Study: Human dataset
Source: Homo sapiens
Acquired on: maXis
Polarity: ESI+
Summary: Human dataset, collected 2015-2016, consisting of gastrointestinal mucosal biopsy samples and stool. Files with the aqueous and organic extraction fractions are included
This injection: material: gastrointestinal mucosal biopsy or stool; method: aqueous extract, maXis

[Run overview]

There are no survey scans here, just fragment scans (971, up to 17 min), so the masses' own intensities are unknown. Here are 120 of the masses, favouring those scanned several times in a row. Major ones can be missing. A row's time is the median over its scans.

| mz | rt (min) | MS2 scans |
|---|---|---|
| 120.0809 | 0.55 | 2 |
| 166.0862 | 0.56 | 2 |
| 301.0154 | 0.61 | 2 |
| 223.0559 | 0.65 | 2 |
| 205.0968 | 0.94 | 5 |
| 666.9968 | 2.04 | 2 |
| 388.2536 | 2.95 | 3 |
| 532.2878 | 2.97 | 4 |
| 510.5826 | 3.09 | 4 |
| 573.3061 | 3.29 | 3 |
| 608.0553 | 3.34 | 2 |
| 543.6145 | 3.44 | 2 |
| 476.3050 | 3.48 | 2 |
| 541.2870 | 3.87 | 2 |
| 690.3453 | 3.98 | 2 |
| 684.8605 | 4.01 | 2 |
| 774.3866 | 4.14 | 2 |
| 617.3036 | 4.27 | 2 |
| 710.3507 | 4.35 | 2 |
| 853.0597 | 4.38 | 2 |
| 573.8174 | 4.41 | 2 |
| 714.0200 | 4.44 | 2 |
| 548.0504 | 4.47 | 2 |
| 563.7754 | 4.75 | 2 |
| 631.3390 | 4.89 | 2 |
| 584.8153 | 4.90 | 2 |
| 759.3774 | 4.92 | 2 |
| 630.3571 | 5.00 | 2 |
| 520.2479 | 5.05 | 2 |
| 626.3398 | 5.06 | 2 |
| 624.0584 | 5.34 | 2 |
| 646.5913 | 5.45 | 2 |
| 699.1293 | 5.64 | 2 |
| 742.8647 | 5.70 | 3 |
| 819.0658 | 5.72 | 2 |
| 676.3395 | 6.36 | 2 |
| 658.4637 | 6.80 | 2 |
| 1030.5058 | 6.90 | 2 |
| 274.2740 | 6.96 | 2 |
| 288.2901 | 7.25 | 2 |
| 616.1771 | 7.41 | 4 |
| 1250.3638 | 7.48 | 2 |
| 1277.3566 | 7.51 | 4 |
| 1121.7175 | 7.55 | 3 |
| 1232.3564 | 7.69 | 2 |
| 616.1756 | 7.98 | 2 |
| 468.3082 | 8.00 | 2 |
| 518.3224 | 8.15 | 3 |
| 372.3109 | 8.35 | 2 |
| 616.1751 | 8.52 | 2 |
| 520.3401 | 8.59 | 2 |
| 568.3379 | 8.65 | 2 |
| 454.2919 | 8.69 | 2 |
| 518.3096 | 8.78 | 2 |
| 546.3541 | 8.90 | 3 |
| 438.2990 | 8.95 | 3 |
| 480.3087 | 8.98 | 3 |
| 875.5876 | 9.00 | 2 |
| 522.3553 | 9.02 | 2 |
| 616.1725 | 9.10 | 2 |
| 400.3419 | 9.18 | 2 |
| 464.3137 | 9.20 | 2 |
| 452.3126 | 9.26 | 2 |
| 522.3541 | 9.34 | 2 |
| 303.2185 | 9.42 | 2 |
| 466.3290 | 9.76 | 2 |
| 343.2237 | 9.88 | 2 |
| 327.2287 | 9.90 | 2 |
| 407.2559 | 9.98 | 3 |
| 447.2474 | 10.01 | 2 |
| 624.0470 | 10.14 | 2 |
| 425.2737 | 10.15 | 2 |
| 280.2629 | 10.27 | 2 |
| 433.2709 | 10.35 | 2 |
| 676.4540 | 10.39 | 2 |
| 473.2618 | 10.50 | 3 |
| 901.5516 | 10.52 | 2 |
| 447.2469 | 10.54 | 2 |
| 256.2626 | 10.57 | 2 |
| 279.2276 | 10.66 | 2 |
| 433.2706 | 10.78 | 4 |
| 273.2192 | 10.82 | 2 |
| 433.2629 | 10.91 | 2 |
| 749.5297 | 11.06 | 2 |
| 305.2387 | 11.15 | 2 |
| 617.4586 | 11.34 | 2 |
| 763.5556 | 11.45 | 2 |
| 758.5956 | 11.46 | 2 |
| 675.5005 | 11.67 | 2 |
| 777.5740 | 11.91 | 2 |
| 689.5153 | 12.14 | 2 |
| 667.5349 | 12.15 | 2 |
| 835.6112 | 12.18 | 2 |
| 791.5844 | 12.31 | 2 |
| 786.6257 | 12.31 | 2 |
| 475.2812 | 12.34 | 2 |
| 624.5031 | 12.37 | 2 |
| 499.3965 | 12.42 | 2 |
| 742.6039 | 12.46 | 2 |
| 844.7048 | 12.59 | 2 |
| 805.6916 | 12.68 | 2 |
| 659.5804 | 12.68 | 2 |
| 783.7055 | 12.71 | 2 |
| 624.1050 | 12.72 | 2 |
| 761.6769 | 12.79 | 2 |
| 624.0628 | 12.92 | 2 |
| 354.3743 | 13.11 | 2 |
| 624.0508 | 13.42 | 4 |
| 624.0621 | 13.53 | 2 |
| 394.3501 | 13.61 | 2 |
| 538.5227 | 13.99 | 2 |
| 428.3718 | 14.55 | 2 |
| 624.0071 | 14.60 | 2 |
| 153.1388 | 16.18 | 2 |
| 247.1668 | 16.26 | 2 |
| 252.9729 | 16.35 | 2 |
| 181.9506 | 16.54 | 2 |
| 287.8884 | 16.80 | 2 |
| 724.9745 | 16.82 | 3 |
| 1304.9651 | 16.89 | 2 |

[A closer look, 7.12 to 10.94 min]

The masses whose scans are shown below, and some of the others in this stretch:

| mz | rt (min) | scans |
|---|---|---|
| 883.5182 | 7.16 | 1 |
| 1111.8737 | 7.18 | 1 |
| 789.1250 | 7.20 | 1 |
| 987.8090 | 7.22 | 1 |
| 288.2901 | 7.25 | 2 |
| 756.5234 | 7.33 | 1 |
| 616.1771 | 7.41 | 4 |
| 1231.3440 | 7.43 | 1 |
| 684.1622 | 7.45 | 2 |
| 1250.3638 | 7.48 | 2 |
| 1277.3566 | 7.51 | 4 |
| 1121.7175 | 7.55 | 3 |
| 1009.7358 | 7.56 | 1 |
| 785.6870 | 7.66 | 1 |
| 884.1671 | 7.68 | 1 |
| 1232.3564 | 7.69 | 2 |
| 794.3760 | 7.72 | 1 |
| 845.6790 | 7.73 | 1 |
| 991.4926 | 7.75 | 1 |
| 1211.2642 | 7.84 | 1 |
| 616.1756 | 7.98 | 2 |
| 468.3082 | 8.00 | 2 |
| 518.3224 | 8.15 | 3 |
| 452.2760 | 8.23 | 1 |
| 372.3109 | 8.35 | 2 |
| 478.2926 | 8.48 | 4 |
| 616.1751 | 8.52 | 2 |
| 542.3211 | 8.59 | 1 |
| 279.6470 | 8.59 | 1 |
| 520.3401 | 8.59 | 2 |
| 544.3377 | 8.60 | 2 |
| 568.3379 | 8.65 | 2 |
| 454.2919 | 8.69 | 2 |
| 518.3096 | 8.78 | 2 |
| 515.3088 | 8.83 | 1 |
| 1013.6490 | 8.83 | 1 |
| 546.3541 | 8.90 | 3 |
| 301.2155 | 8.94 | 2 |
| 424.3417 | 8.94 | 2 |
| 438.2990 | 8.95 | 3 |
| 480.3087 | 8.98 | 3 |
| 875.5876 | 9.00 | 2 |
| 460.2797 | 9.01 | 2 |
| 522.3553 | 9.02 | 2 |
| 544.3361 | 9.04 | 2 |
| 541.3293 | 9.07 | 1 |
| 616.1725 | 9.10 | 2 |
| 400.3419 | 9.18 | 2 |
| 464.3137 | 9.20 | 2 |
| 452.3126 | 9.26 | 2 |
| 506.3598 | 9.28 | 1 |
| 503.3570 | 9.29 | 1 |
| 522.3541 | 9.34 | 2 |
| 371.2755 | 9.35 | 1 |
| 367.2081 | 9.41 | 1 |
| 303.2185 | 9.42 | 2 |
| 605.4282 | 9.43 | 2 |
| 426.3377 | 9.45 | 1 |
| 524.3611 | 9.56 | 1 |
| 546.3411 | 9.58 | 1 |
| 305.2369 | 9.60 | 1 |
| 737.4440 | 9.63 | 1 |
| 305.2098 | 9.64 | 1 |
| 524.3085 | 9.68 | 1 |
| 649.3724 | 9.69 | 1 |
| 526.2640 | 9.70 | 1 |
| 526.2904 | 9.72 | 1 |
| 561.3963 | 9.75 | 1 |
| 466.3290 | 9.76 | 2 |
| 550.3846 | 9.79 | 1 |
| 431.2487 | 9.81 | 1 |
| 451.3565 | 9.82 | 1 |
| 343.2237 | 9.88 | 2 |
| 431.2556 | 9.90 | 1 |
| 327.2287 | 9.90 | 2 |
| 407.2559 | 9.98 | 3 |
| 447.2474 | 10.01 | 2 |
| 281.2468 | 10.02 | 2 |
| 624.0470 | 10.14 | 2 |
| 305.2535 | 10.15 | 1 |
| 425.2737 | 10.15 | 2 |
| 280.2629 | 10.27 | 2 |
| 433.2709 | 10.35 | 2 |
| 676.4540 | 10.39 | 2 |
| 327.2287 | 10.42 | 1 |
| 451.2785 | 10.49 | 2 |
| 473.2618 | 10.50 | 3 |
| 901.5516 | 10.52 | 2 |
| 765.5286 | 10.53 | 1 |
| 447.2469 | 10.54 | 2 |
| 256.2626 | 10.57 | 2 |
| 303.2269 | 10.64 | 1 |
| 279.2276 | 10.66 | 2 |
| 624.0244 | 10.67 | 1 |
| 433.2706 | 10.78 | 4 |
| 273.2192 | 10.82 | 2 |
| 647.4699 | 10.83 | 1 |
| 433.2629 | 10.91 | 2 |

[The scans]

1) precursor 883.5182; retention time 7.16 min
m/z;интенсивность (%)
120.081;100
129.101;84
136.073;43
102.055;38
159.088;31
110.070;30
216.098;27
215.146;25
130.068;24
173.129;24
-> Small ions: 102.055 C4H8NO2+.

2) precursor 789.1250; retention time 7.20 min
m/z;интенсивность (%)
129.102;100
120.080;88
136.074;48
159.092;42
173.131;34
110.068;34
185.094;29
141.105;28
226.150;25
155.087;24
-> No annotation.

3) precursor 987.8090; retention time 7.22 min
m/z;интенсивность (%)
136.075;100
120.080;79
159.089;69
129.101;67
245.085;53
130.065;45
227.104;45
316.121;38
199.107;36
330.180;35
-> Small ions: 130.065 C9H8N+. Commonly read as 130.065 (indole methylene), though other structures fit.

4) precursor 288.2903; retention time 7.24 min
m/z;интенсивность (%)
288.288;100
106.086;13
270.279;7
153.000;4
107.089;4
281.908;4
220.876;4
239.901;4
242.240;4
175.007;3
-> Tentative composition C17H38NO2+.

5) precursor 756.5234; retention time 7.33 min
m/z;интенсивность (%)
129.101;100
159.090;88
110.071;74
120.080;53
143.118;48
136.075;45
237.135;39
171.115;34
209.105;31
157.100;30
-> Small ions: 143.118 C7H15N2O+.

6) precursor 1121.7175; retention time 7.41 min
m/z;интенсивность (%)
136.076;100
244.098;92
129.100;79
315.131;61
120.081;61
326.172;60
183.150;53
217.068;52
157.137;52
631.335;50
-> No annotation.

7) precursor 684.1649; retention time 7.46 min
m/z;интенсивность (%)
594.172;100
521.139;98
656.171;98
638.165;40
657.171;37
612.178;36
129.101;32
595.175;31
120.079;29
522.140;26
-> Precursor loses CO to 656.171.

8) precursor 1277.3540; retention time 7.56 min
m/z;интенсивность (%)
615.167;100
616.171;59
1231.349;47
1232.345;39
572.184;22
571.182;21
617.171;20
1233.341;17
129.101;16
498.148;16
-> Precursor loses CH2O2 to 1231.349.

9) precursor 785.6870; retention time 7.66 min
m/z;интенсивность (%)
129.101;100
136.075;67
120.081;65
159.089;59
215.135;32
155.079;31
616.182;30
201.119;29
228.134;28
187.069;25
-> No confident match or formula.

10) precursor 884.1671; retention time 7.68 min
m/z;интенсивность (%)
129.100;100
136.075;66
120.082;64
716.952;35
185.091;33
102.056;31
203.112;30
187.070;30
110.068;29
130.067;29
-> Small ions: 102.056 C4H8NO2+.

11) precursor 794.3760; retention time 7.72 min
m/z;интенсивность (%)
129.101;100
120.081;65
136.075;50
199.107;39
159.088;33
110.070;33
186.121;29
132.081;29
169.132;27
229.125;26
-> Small ions: 132.081 C9H10N+.

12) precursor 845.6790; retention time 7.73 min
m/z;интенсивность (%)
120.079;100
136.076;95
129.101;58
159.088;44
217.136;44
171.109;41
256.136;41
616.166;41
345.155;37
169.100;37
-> Small ions: 136.076 C8H10NO+. Commonly read as 136.076 (tyrosine immonium), though other structures fit.

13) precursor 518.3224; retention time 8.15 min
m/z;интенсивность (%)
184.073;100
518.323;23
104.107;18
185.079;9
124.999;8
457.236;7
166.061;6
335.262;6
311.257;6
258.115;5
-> C26H49NO7P+; most likely C26H48NO7P as [M+H]+. No structure assigned. (p = 0.97). Class: Glycerophospholipids.
Peak formulas, by exact mass:
- 518.323 C26H49NO7P+ (precursor)
- 311.257 C19H35O3+
- 184.073 C5H15NO4P+
- 124.999 C2H6O4P+
- 104.107 C5H14NO+

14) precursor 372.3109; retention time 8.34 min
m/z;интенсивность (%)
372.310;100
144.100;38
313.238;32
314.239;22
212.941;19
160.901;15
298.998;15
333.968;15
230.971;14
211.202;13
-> Tentative composition C21H42NO4+. Some main peaks are unassigned, so the spectrum may be mixed.

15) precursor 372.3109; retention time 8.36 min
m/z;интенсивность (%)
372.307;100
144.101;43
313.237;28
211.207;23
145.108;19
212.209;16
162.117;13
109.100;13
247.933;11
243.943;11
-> Ion formula C21H42NO4+; adduct and structure open.

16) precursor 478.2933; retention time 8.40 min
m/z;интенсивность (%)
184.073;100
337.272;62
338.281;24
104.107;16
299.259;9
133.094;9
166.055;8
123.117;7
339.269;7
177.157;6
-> Tentative composition C23H45NO7P+. (p = 0.59).
Peak formulas, by exact mass:
- 338.281 C17H41NO3P+
- 337.272 C21H37O3+
- 299.259 C18H35O3+
- 184.073 C5H15NO4P+
- 123.117 C9H15+
- 104.107 C5H14NO+

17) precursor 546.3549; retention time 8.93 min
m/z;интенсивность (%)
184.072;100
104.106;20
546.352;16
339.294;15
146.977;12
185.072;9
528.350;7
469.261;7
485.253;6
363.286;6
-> Likely the lipid LPC 20:3 (C28H52NO7P, [M+H]+). (p = 0.76).
Peak formulas, by exact mass:
- 546.352 C28H53NO7P+ (precursor)
- 363.286 C23H39O3+
- 184.072 C5H15NO4P+
- 104.106 C5H14NO+

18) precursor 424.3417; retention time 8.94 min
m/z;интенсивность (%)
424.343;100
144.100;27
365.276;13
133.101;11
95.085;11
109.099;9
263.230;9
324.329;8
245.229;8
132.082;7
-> Tentative composition C25H46NO4+.

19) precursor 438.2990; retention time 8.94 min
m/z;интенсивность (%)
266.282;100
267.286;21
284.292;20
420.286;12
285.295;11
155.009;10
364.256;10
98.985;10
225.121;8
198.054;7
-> Tentative composition C21H45NO6P+. (p = 0.80).
Peak formulas, by exact mass:
- 420.286 C21H43NO5P+ (loss of H2O)
- 284.292 C18H38NO+
- 266.282 C18H36N+
- 155.009 C3H8O5P+
- 98.985 H4O4P+

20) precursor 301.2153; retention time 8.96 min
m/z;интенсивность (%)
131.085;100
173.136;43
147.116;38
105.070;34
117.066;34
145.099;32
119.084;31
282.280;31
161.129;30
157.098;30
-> Ion formula C20H29O2+; adduct and structure open. Some main peaks are unassigned, so the spectrum may be mixed.

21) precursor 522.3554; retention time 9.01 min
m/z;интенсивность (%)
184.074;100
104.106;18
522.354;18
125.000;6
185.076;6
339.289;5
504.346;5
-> Level 3: LPC 18:1 | C26H52NO7P | [M+H]+. The chain is known only by its carbons and double bonds.
Peak formulas, by exact mass:
- 522.354 C26H53NO7P+ (precursor)
- 504.346 C26H51NO6P+ (loss of H2O)
- 339.289 C21H39O3+
- 184.074 C5H15NO4P+
- 125.000 C2H6O4P+
- 104.106 C5H14NO+

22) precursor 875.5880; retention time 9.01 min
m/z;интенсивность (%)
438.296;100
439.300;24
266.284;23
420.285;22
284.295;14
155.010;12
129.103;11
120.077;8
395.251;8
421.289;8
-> Tentative composition C42H89N2O12P2+. Another ion of the same compound would help confirm this. (p = 0.50).
Peak formulas, by exact mass:
- 420.285 C21H43NO5P+
- 284.295 C18H38NO+
- 266.284 C18H36N+
- 155.010 C3H8O5P+

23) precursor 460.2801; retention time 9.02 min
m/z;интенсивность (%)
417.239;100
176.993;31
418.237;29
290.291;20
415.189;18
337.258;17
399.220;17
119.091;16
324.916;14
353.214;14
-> Ion formula C21H44NNaO6P+; adduct and structure open. This scan alone may not settle the call.

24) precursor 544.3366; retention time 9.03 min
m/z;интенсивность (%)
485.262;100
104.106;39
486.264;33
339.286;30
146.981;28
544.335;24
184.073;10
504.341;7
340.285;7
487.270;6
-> Comes out with scan 21, and the two masses fit one molecule, C26H52NO7P, as [M+H]+ there and [M+Na]+ here. That would make the ion C26H52NNaO7P+.
Peak formulas, by exact mass:
- 544.335 C26H52NNaO7P+ (precursor)
- 485.262 C23H43NaO7P+ (loss of C3H9N)
- 340.285 C20H38NO3+
- 146.981 C2H5NaO4P+
- 104.106 C5H14NO+

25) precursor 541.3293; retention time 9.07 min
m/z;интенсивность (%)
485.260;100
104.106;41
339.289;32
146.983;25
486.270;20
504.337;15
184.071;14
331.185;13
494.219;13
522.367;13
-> Small ions: 104.106 C5H14NO+. Commonly read as 104.106 (choline), though other structures fit.

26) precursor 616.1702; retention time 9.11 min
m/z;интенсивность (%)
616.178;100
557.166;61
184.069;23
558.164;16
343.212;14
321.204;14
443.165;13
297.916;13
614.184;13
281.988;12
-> Unassigned.

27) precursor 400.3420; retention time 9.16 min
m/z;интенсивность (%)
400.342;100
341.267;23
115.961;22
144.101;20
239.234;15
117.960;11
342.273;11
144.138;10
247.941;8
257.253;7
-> Ion formula C23H46NO4+; adduct and structure open.

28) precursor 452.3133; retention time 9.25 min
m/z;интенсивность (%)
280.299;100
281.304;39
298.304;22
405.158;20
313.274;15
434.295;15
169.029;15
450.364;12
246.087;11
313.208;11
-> C22H47NO6P+; most likely C22H46NO6P as [M+H]+. No structure assigned. This scan alone may not settle the call. (p = 0.91).
Peak formulas, by exact mass:
- 313.274 C19H37O3+
- 280.299 C19H38N+
- 246.087 C10H17NO4P+

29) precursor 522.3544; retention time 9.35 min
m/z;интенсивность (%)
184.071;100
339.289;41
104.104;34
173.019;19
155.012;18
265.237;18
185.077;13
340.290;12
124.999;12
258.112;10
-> Ion formula C26H53NO7P+; adduct and structure open.

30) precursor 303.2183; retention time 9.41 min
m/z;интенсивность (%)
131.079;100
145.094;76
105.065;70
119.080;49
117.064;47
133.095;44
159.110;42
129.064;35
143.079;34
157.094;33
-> Not annotated.

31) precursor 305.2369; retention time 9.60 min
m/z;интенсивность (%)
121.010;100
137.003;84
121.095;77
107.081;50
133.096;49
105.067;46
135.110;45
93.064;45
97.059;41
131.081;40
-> No annotation.

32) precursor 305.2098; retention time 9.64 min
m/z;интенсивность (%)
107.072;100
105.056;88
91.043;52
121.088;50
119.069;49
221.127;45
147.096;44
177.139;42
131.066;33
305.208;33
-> Small ions: 119.069 C5H11O3+.

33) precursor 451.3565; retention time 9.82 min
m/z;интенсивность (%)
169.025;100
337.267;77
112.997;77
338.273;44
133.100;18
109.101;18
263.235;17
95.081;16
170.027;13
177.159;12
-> Small ions: 109.101 C8H13+.

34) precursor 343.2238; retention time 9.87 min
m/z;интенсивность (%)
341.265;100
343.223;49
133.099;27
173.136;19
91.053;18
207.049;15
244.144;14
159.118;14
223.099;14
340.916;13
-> Tentative composition C20H32NaO3+. Another ion of the same compound would help confirm this. Some main peaks are unassigned, so the spectrum may be mixed.

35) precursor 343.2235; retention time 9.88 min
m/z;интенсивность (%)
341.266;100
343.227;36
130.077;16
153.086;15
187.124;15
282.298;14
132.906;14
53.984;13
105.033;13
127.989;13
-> Ion formula C20H32NaO3+; adduct and structure open. Another ion of the same compound would help confirm this. Some main peaks are unassigned, so the spectrum may be mixed.

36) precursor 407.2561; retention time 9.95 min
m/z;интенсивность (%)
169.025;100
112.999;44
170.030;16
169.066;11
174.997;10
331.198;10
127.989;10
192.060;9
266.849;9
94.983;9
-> No annotation.

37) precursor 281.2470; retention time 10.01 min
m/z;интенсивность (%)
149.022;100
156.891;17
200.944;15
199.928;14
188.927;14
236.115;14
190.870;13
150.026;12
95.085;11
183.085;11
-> Tentative composition C18H33O2+. This scan alone may not settle the call. Some main peaks are unassigned, so the spectrum may be mixed.

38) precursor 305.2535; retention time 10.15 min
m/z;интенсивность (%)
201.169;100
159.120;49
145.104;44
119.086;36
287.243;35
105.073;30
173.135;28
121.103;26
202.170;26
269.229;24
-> Precursor loses H2O to 287.243.

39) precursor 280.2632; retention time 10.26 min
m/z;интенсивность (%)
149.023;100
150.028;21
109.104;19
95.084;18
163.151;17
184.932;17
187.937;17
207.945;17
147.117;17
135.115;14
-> Tentative composition C18H34NO+. Some main peaks are unassigned, so the spectrum may be mixed.

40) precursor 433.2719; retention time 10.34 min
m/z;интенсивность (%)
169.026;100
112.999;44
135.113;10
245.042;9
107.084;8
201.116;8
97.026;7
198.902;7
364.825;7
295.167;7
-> Tentative composition C22H42O6P+. This scan alone may not settle the call. (p = 0.78).
Peak formulas, by exact mass:
- 295.167 C13H28O5P+
- 169.026 C4H10O5P+
- 112.999 CH6O4P+

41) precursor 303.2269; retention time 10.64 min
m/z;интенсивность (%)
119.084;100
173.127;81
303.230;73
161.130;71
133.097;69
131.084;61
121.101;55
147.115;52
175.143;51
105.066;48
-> Small ions: 121.101 C9H13+.

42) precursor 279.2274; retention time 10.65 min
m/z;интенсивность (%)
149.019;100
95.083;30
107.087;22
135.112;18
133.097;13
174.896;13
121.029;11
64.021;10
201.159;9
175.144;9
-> No annotation.

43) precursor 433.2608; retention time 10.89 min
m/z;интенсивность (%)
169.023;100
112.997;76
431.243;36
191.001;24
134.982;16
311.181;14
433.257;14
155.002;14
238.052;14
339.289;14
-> Small ions: 169.023 C6H5N2O4+.

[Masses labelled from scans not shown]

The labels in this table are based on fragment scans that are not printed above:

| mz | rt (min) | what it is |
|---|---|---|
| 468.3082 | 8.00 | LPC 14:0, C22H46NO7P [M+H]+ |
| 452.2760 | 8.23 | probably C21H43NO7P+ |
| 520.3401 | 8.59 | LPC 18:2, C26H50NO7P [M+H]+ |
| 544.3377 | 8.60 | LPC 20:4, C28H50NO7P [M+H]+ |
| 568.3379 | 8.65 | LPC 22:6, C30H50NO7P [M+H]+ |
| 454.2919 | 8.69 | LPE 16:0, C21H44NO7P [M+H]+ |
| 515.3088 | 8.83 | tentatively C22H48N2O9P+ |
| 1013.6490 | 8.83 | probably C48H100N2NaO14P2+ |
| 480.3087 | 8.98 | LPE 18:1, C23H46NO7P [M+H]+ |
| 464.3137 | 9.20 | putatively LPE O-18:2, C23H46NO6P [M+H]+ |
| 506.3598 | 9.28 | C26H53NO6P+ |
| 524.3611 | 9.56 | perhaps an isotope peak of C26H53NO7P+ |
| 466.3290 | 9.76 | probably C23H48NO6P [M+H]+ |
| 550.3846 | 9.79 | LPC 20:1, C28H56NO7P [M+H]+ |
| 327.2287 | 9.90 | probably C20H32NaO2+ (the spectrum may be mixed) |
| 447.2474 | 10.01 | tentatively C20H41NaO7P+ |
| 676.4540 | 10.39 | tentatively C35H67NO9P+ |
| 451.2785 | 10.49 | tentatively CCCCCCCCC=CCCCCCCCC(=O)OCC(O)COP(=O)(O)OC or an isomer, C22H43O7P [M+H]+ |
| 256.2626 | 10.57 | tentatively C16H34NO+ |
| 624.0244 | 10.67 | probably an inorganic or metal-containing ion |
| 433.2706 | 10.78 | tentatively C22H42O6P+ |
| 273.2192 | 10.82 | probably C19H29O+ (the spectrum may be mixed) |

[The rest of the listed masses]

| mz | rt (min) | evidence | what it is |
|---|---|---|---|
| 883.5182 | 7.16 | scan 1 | unlabelled |
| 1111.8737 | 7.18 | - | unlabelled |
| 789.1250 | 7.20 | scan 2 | unlabelled |
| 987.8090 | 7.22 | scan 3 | unlabelled |
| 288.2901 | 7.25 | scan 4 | tentatively C17H38NO2+ |
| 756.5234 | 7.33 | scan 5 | unlabelled |
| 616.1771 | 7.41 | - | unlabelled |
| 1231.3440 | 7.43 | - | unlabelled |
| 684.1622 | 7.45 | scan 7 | unlabelled |
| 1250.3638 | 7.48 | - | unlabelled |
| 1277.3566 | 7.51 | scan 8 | unlabelled |
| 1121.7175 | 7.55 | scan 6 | unlabelled |
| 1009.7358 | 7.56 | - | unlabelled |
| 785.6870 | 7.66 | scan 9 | unlabelled |
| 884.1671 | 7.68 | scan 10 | unlabelled |
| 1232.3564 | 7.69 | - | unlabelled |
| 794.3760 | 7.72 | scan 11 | unlabelled |
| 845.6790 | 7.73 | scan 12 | unlabelled |
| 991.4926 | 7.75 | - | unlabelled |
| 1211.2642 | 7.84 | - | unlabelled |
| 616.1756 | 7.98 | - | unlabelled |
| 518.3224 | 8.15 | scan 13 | probably C26H48NO7P [M+H]+ |
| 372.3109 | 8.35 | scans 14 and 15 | tentatively C21H42NO4+ (the spectrum may be mixed) |
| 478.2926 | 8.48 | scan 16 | tentatively C23H45NO7P+ |
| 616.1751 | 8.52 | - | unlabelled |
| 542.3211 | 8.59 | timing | probably [M+Na]+ of the molecule that gives 520.3401 (LPC 18:2) |
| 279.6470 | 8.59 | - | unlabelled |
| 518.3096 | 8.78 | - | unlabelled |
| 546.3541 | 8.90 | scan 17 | likely LPC 20:3, C28H52NO7P [M+H]+ |
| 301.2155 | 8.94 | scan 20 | probably C20H29O2+ (the spectrum may be mixed) |
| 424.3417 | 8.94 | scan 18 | tentatively C25H46NO4+ |
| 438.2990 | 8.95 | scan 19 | tentatively C21H45NO6P+ |
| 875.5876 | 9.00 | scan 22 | tentatively C42H89N2O12P2+ |
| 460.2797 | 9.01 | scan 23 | probably C21H44NNaO6P+ |
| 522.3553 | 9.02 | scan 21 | LPC 18:1, C26H52NO7P [M+H]+ |
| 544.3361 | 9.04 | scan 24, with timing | probably [M+Na]+ of the molecule that gives 522.3553 (LPC 18:1) |
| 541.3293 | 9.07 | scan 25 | unlabelled |
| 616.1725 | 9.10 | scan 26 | unlabelled |
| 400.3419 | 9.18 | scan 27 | probably C23H46NO4+ |
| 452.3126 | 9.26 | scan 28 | probably C22H46NO6P [M+H]+ |
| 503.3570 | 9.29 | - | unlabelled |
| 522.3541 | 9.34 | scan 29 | probably C26H53NO7P+ |
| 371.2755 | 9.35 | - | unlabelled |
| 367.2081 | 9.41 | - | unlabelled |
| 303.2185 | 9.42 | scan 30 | unlabelled |
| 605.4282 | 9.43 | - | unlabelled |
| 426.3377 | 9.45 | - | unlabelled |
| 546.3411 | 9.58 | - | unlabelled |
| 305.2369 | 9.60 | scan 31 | unlabelled |
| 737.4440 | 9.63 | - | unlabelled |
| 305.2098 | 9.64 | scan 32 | unlabelled |
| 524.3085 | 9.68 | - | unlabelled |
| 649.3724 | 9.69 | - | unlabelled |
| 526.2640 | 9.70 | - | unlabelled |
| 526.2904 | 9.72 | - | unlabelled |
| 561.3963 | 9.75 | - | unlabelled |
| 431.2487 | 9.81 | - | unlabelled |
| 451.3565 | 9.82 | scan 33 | unlabelled |
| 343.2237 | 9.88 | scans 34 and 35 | tentatively C20H32NaO3+ (the spectrum may be mixed) |
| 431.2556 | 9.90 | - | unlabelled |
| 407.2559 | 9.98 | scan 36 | unlabelled |
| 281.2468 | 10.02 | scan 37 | tentatively C18H33O2+ (the spectrum may be mixed) |
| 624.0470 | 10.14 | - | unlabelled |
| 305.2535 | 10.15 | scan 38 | unlabelled |
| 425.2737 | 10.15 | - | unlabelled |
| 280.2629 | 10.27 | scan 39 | tentatively C18H34NO+ (the spectrum may be mixed) |
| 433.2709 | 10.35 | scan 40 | tentatively C22H42O6P+ |
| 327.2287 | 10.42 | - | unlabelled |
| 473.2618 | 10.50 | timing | probably [M+Na]+ of the molecule that gives 451.2785 (tentatively CCCCCCCCC=CCCCCCCCC(=O)OCC(O)COP(=O)(O)OC or an isomer) |
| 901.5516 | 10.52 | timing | probably [2M+H]+ of the molecule that gives 451.2785 (tentatively CCCCCCCCC=CCCCCCCCC(=O)OCC(O)COP(=O)(O)OC or an isomer) |
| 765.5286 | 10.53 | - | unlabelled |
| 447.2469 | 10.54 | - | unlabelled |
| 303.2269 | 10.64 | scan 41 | unlabelled |
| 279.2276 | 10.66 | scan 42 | unlabelled |
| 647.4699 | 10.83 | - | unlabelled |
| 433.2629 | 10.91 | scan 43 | unlabelled |

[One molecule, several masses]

- At 8.59 min, 2 masses probably come from one molecule, LPC 18:2 (C26H50NO7P): 520.3401 [M+H]+ and 542.3211 [M+Na]+.
- At 9.02 min, 2 masses probably come from one molecule, LPC 18:1 (C26H52NO7P): 522.3553 [M+H]+ and 544.3361 [M+Na]+.
- At 10.49 min, 3 masses probably come from one molecule, tentatively CCCCCCCCC=CCCCCCCCC(=O)OCC(O)COP(=O)(O)OC or an isomer (C22H43O7P): 451.2785 [M+H]+, 473.2618 [M+Na]+ and 901.5516 [2M+H]+.